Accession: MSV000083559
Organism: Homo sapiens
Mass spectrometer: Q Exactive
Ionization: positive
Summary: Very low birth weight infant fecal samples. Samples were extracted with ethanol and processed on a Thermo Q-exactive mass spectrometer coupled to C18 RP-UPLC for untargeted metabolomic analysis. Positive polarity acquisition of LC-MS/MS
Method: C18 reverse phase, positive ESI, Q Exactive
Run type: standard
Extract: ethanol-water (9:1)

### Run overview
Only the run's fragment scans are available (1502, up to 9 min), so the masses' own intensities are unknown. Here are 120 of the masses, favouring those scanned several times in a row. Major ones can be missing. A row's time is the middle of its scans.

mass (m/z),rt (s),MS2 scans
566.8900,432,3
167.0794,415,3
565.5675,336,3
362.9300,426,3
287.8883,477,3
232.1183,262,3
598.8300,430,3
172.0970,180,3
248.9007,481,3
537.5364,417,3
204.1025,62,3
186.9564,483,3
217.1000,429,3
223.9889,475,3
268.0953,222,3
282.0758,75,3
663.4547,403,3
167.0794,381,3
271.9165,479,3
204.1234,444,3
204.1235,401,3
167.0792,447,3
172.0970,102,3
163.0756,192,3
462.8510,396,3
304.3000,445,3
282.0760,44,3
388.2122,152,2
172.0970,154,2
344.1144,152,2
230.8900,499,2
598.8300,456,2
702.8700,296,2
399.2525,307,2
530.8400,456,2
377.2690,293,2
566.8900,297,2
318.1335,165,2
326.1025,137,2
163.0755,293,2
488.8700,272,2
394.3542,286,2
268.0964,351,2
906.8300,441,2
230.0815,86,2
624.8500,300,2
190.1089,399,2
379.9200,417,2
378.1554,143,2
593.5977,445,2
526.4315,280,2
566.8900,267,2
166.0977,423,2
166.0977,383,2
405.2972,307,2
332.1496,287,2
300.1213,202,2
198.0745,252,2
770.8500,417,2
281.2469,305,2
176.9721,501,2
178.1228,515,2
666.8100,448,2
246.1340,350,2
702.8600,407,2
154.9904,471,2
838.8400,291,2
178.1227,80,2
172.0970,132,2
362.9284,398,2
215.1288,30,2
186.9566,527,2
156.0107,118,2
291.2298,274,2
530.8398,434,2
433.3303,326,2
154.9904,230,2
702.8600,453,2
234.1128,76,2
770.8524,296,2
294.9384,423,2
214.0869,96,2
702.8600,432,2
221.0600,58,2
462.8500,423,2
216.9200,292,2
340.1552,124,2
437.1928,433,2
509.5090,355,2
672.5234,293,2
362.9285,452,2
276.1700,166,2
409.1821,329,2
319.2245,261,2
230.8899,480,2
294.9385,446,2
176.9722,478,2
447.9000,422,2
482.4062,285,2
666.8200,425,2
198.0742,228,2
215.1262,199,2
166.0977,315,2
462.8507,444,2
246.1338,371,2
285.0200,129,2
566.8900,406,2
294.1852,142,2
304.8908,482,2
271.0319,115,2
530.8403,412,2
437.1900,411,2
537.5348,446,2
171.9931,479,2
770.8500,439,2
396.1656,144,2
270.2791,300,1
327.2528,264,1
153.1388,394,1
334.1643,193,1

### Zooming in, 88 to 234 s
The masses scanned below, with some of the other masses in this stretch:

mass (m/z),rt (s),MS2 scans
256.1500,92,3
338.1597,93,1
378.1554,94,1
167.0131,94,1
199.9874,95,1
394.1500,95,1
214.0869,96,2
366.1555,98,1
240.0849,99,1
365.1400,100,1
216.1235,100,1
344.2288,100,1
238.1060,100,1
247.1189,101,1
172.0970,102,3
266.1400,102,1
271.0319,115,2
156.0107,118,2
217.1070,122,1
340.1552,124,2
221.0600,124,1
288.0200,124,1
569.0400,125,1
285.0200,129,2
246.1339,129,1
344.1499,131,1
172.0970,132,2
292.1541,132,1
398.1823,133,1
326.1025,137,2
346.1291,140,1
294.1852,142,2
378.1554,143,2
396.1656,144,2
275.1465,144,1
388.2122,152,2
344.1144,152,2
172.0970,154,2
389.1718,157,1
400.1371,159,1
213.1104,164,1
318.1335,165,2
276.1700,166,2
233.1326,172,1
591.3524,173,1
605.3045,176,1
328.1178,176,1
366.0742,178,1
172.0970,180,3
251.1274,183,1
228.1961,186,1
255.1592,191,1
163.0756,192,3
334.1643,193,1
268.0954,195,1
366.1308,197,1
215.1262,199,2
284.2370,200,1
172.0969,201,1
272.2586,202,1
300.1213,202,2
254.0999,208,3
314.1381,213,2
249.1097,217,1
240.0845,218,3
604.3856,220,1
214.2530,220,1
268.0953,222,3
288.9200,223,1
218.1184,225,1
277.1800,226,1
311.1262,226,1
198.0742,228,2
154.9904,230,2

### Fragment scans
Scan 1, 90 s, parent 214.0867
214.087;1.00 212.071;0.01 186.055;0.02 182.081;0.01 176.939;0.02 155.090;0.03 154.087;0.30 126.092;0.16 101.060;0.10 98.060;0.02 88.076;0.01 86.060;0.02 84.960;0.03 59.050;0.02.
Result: Ion formula probably C13H12NO2+.

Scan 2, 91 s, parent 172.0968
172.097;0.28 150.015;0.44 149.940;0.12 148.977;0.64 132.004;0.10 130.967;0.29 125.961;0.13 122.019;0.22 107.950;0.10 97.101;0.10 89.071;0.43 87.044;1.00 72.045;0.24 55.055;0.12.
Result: Ion formula probably C8H14NO3+. Some main peaks are unassigned, so the spectrum may be mixed.

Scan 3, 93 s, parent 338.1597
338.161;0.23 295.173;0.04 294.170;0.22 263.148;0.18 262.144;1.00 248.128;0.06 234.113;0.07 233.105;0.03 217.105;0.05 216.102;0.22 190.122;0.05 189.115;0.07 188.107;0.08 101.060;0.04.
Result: Ion formula probably C17H24NO6+.
Peak formulas, by exact mass: 101.060 C5H9O2+; 188.107 C12H14NO+; 190.122 C12H16NO+; 216.102 C13H14NO2+; 234.113 C13H16NO3+; 248.128 C14H18NO3+; 262.144 C15H20NO3+; 294.170 C16H24NO4+; 338.161 precursor

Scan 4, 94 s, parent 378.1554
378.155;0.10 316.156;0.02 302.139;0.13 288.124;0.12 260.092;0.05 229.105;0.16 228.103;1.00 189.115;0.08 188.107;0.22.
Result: Ion formula probably C19H24NO7+. Another ion of the same compound would help confirm this.
Peak formulas, by exact mass: 188.107 C12H14NO+; 228.103 C14H14NO2+; 260.092 C14H14NO4+; 288.124 C16H18NO4+; 302.139 C17H20NO4+; 378.155 precursor

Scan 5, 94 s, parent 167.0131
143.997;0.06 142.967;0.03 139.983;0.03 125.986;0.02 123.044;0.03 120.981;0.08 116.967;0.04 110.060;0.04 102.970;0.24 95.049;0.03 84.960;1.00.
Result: Probably not a sample metabolite as such: calcium adduct ion, CaC5H7N2O2+.

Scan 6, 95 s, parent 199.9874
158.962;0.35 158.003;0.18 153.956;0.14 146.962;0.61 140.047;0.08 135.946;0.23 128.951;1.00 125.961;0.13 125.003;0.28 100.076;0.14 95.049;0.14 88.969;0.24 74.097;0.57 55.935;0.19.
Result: Likely inorganic or metal-containing ion.

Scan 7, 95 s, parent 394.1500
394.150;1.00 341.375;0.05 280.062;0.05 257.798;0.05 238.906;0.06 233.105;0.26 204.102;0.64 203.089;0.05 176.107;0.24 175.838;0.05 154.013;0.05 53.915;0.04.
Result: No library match. Formula candidates: C19H24NO8+, score 0.56. If C19H24NO8+: assigned product ions: 280.062 C16H10NO4+, 204.102 C12H14NO2+, 176.107 C11H14NO+, 154.013 C6H4NO4+.

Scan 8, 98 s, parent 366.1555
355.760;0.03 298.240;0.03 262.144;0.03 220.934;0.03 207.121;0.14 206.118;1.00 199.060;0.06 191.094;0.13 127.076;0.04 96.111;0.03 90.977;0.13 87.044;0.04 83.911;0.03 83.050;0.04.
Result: Ion formula probably C18H24NO7+.
Peak formulas, by exact mass: 83.050 C5H7O+; 87.044 C4H7O2+; 127.076 C7H11O2+; 199.060 C9H11O5+; 206.118 C12H16NO2+

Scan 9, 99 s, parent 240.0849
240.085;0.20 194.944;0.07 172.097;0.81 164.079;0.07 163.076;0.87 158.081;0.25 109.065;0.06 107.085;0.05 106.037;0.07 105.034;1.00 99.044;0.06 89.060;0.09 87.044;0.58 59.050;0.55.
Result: C9H15NNaO5+; most likely C9H15NO5 as [M+Na]+. No structure assigned. Another ion of the same compound would help confirm this.
Peak formulas, by exact mass: 59.050 C3H7O+; 87.044 C4H7O2+; 89.060 C4H9O2+; 99.044 C5H7O2+; 105.034 C7H5O+; 107.085 C8H11+; 109.065 C7H9O+; 158.081 C7H12NO3+; 172.097 C8H14NO3+; 240.085 precursor

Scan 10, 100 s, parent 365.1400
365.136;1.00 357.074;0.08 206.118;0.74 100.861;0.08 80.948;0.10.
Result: Ion formula probably C20H22NaO5+. Another ion of the same compound would help confirm this.

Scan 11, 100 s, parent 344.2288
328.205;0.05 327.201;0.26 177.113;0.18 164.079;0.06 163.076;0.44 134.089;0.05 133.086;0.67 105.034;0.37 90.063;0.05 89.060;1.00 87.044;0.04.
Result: Likely heptaethylene glycol, OCCOCCOCCOCCOCCOCCOCCO (C14H30O8, [M+NH4]+).
Peak formulas, by exact mass: 87.044 C4H7O2+; 89.060 C4H9O2+ (*CCOCCO); 105.034 C7H5O+; 133.086 C6H13O3+ (*CCOCCOCCO); 163.076 C10H11O2+; 177.113 C8H17O4+ (*CCOCCOCCOCCO); 327.201 C14H31O8+
Ranked candidates for C14H30O8 [M+NH4]+: 0.88 heptaethylene glycol, OCCOCCOCCOCCOCCOCCOCCO; 0.12 not listed

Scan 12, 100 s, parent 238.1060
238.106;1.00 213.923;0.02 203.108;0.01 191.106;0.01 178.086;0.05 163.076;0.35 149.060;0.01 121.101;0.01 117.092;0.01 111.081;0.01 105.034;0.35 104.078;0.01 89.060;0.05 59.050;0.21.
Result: C10H17NNaO4+; most likely C10H17NO4 as [M+Na]+. No structure assigned. Another ion of the same compound would help confirm this.
Peak formulas, by exact mass: 59.050 C3H7O+; 89.060 C4H9O2+; 105.034 C7H5O+; 163.076 C10H11O2+; 178.086 C10H12NO2+; 238.106 precursor

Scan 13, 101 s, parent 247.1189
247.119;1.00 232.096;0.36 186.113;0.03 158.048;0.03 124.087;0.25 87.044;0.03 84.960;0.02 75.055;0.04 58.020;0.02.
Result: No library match. Formula candidates: C12H15N4O2+, score 0.43; C11H19O6+, score 0.13. Small ions: 87.044 C4H7O2+, 75.055 C2H7N2O+.

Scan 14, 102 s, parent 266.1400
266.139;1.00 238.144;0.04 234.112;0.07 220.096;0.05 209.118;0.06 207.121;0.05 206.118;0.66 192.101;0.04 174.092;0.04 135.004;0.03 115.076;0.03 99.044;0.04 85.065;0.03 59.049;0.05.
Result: Ion formula probably C14H20NO4+.
Peak formulas, by exact mass: 59.049 C3H7O+; 85.065 C5H9O+; 99.044 C5H7O2+; 115.076 C6H11O2+; 174.092 C11H12NO+; 192.101 C11H14NO2+; 206.118 C12H16NO2+; 209.118 C12H17O3+; 220.096 C12H14NO3+; 234.112 C13H16NO3+; 238.144 C13H20NO3+; 266.139 precursor

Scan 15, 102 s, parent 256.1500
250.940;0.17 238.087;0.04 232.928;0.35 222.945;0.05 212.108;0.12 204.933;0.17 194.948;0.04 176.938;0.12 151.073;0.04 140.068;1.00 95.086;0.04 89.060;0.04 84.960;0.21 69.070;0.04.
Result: Ion formula probably C11H23NNaO4+. Another ion of the same compound would help confirm this. Some main peaks are unassigned, so the spectrum may be mixed.

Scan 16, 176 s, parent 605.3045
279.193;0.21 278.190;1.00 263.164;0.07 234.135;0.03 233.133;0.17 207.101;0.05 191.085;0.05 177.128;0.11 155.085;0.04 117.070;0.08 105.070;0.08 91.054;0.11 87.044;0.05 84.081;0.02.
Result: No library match. Formula: undetermined. Small ions: 117.070 C9H9+, 105.070 C8H9+, 91.054 C7H7+, 87.044 C4H7O2+.

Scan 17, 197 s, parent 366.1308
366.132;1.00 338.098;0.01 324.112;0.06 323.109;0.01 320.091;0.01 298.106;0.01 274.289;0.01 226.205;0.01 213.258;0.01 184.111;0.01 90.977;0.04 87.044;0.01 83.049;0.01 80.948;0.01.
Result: Ion formula C19H21NNaO5+; adduct and structure open. Another ion of the same compound would help confirm this.

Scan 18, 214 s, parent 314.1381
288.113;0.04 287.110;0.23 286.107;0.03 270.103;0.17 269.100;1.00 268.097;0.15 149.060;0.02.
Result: Ion formula probably C18H20NO4+. Some main peaks are unassigned, so the spectrum may be mixed.

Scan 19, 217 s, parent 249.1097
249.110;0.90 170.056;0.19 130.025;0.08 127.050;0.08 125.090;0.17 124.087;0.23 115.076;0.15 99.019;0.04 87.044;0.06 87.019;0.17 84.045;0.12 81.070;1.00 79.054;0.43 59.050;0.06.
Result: Ion formula probably C12H18NaO4+.
Peak formulas, by exact mass: 59.050 C3H7O+; 79.054 C6H7+; 81.070 C6H9+; 87.044 C4H7O2+; 115.076 C6H11O2+; 249.110 precursor
Ranked candidates for C12H18O4 [M+Na]+: 0.05 2,9-dioxabicyclo[8.2.2]tetradecane-3,8-dione, O=C1CCCCC(=O)OC2CCC(CC2)O1; 0.05 6-hex-5-ynoxy-6-oxohexanoic acid, C#CCCCCOC(=O)CCCCC(=O)O; 0.90 not listed

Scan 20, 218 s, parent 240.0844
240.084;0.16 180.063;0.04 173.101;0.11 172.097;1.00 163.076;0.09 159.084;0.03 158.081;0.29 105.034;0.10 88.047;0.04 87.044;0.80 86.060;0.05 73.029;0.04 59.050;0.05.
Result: C9H15NNaO5+; most likely C9H15NO5 as [M+Na]+. No structure assigned. Another ion of the same compound would help confirm this.
Peak formulas, by exact mass: 59.050 C3H7O+; 73.029 C3H5O2+; 86.060 C4H8NO+; 87.044 C4H7O2+; 105.034 C7H5O+; 158.081 C7H12NO3+; 172.097 C8H14NO3+; 240.084 precursor

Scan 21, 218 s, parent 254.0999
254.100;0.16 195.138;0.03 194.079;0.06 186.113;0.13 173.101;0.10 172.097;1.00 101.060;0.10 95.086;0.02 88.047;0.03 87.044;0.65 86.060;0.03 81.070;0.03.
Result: [M+Na]+ of C10H17NO5; best candidate, uncertain: 2-[acetyl(2-acetyloxyethyl)amino]ethyl acetate, CC(=O)OCCN(CCOC(C)=O)C(C)=O.
Peak formulas, by exact mass: 87.044 C4H7O2+; 101.060 C5H9O2+; 172.097 C8H14NO3+; 186.113 C9H16NO3+; 194.079 C8H13NNaO3+; 254.100 precursor
Ranked candidates for C10H17NO5 [M+Na]+: 0.65 2-[acetyl(2-acetyloxyethyl)amino]ethyl acetate, CC(=O)OCCN(CCOC(C)=O)C(C)=O; 0.35 not listed

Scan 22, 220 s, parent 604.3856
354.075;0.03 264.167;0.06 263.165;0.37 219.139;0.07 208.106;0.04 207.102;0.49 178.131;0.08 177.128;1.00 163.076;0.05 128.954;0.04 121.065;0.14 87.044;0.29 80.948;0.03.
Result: Likely Cc1cc(CCC(=O)OCCOCCOCCOC(=O)CCc2cc(C)c(O)c(C(C)(C)C)c2)cc(C(C)(C)C)c1O (C34H50O8, [M+NH4]+).
Peak formulas, by exact mass: 87.044 C4H7O2+; 121.065 C8H9O+; 163.076 C10H11O2+; 177.128 C12H17O+ (*Cc1cc(C)c(O)c(C(C)(C)C)c1); 207.102 C12H15O3+; 219.139 C14H19O2+ (*C(=O)CCc1cc(C)c(O)c(C(C)(C)C)c1); 263.165 C16H23O3+ (*CCOC(=O)CCc1cc(C)c(O)c(C(C)(C)C)c1)
Ranked candidates for C34H50O8 [M+NH4]+: 0.85 Cc1cc(CCC(=O)OCCOCCOCCOC(=O)CCc2cc(C)c(O)c(C(C)(C)C)c2)cc(C(C)(C)C)c1O; 0.15 not listed

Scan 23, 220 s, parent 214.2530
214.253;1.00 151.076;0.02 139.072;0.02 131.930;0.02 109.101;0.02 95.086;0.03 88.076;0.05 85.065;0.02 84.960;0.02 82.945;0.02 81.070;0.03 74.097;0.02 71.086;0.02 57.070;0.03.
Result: C14H32N+; most likely C14H31N as [M+H]+. No structure assigned.

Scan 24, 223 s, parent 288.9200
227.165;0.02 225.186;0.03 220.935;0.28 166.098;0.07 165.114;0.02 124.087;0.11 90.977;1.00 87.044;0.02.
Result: Likely inorganic or metal-containing ion.

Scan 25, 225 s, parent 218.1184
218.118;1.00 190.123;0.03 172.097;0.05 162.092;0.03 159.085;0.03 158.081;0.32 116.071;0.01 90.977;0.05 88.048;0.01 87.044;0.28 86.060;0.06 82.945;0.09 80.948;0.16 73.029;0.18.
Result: Ion formula probably C13H16NO2+. This spectrum alone may not be enough to confirm it.

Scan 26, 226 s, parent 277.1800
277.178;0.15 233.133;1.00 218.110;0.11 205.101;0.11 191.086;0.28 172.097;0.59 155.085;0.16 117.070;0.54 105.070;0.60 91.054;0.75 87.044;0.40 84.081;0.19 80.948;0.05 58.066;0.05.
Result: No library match. Formula: undetermined. Small ions: 117.070 C9H9+, 105.070 C8H9+, 91.054 C7H7+, 87.044 C4H7O2+, 84.081 C5H10N+. Often a marker: 91.054 (benzyl or tropylium), 84.081 (lysine or pipecolate immonium); isomers are possible.

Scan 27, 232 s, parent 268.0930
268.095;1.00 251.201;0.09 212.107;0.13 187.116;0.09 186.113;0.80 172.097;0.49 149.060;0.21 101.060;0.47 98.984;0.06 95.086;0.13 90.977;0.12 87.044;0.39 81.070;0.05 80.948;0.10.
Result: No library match. Formula: undetermined. Small ions: 95.086 C7H11+, 87.044 C4H7O2+, 81.070 C6H9+.

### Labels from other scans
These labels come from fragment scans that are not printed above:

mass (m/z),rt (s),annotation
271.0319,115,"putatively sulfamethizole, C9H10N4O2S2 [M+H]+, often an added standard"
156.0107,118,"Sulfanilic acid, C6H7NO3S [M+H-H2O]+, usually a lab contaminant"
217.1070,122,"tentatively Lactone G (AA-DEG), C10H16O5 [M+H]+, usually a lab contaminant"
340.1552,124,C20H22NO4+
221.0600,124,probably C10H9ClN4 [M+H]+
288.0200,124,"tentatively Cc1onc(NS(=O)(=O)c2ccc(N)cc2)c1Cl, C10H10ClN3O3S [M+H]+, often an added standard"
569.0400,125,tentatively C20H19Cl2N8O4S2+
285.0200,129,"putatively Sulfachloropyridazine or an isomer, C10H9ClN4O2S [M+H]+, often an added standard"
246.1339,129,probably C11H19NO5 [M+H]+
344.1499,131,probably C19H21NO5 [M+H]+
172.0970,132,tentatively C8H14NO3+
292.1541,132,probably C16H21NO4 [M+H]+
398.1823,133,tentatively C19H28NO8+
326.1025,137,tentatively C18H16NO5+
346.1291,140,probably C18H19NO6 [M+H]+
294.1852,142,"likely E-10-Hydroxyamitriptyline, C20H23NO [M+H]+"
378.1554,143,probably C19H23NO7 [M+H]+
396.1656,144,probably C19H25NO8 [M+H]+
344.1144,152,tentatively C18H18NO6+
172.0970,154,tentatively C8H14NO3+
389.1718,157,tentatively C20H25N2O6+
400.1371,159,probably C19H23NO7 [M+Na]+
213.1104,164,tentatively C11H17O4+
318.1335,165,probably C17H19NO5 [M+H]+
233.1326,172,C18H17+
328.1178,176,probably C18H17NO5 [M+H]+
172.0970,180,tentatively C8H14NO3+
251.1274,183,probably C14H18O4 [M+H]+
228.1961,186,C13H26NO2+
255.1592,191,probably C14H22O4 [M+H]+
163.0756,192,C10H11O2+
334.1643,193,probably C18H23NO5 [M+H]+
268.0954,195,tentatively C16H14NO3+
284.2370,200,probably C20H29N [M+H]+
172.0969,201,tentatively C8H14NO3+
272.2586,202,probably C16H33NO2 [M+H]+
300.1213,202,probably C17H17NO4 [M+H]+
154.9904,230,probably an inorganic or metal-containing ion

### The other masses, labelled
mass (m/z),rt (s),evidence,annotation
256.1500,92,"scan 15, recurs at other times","tentatively C11H23NNaO4+ (the spectrum may be mixed) (perhaps background, or a peak's tail)"
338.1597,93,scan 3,tentatively C17H24NO6+
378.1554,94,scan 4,tentatively C19H24NO7+
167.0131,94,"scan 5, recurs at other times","probably a calcium adduct ion (perhaps background, or a peak's tail)"
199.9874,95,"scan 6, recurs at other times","probably an inorganic or metal-containing ion (perhaps background, or a peak's tail)"
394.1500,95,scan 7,unknown
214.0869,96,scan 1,tentatively C13H12NO2+
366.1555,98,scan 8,tentatively C18H24NO7+
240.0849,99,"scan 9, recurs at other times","probably C9H15NO5 [M+Na]+ (perhaps background, or a peak's tail)"
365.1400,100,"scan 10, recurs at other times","tentatively C20H22NaO5+ (perhaps background, or a peak's tail)"
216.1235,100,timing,probably [M+H]+ of the molecule that gives 238.1060 (C10H17NO4)
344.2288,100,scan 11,"likely heptaethylene glycol, C14H30O8 [M+NH4]+, usually a lab contaminant"
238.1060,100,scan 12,probably C10H17NO4 [M+Na]+
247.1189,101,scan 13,unknown
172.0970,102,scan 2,tentatively C8H14NO3+ (the spectrum may be mixed)
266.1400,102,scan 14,tentatively C14H20NO4+
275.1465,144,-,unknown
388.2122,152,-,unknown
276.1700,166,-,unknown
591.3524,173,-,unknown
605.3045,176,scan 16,unknown
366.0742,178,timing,probably [M+K]+ of the molecule that gives 328.1178 (C18H17NO5)
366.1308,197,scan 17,probably C19H21NNaO5+
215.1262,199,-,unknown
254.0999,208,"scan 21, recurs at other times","tentatively 2-[acetyl(2-acetyloxyethyl)amino]ethyl acetate, C10H17NO5 [M+Na]+, usually a lab contaminant (perhaps background, or a peak's tail)"
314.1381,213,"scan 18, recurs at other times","tentatively C18H20NO4+ (the spectrum may be mixed) (perhaps background, or a peak's tail)"
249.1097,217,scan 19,tentatively C12H18NaO4+
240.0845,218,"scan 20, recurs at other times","probably C9H15NO5 [M+Na]+ (perhaps background, or a peak's tail)"
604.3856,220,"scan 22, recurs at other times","likely Cc1cc(CCC(=O)OCCOCCOCCOC(=O)CCc2cc(C)c(O)c(C(C)(C)C)c2)cc(C(C)(C)C)c1O, C34H50O8 [M+NH4]+, usually a lab contaminant (perhaps background, or a peak's tail)"
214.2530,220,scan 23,probably C14H31N [M+H]+
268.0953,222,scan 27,unknown
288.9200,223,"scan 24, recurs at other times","probably an inorganic or metal-containing ion (perhaps background, or a peak's tail)"
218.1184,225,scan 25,tentatively C13H16NO2+
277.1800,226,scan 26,unknown
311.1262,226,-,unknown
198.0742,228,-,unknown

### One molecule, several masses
- At 100 s, 2 masses probably come from one molecule, C10H17NO4: 238.1060 [M+Na]+ and 216.1235 [M+H]+.
- At 176 s, 2 masses probably come from one molecule, C18H17NO5: 328.1178 [M+H]+ and 366.0742 [M+K]+.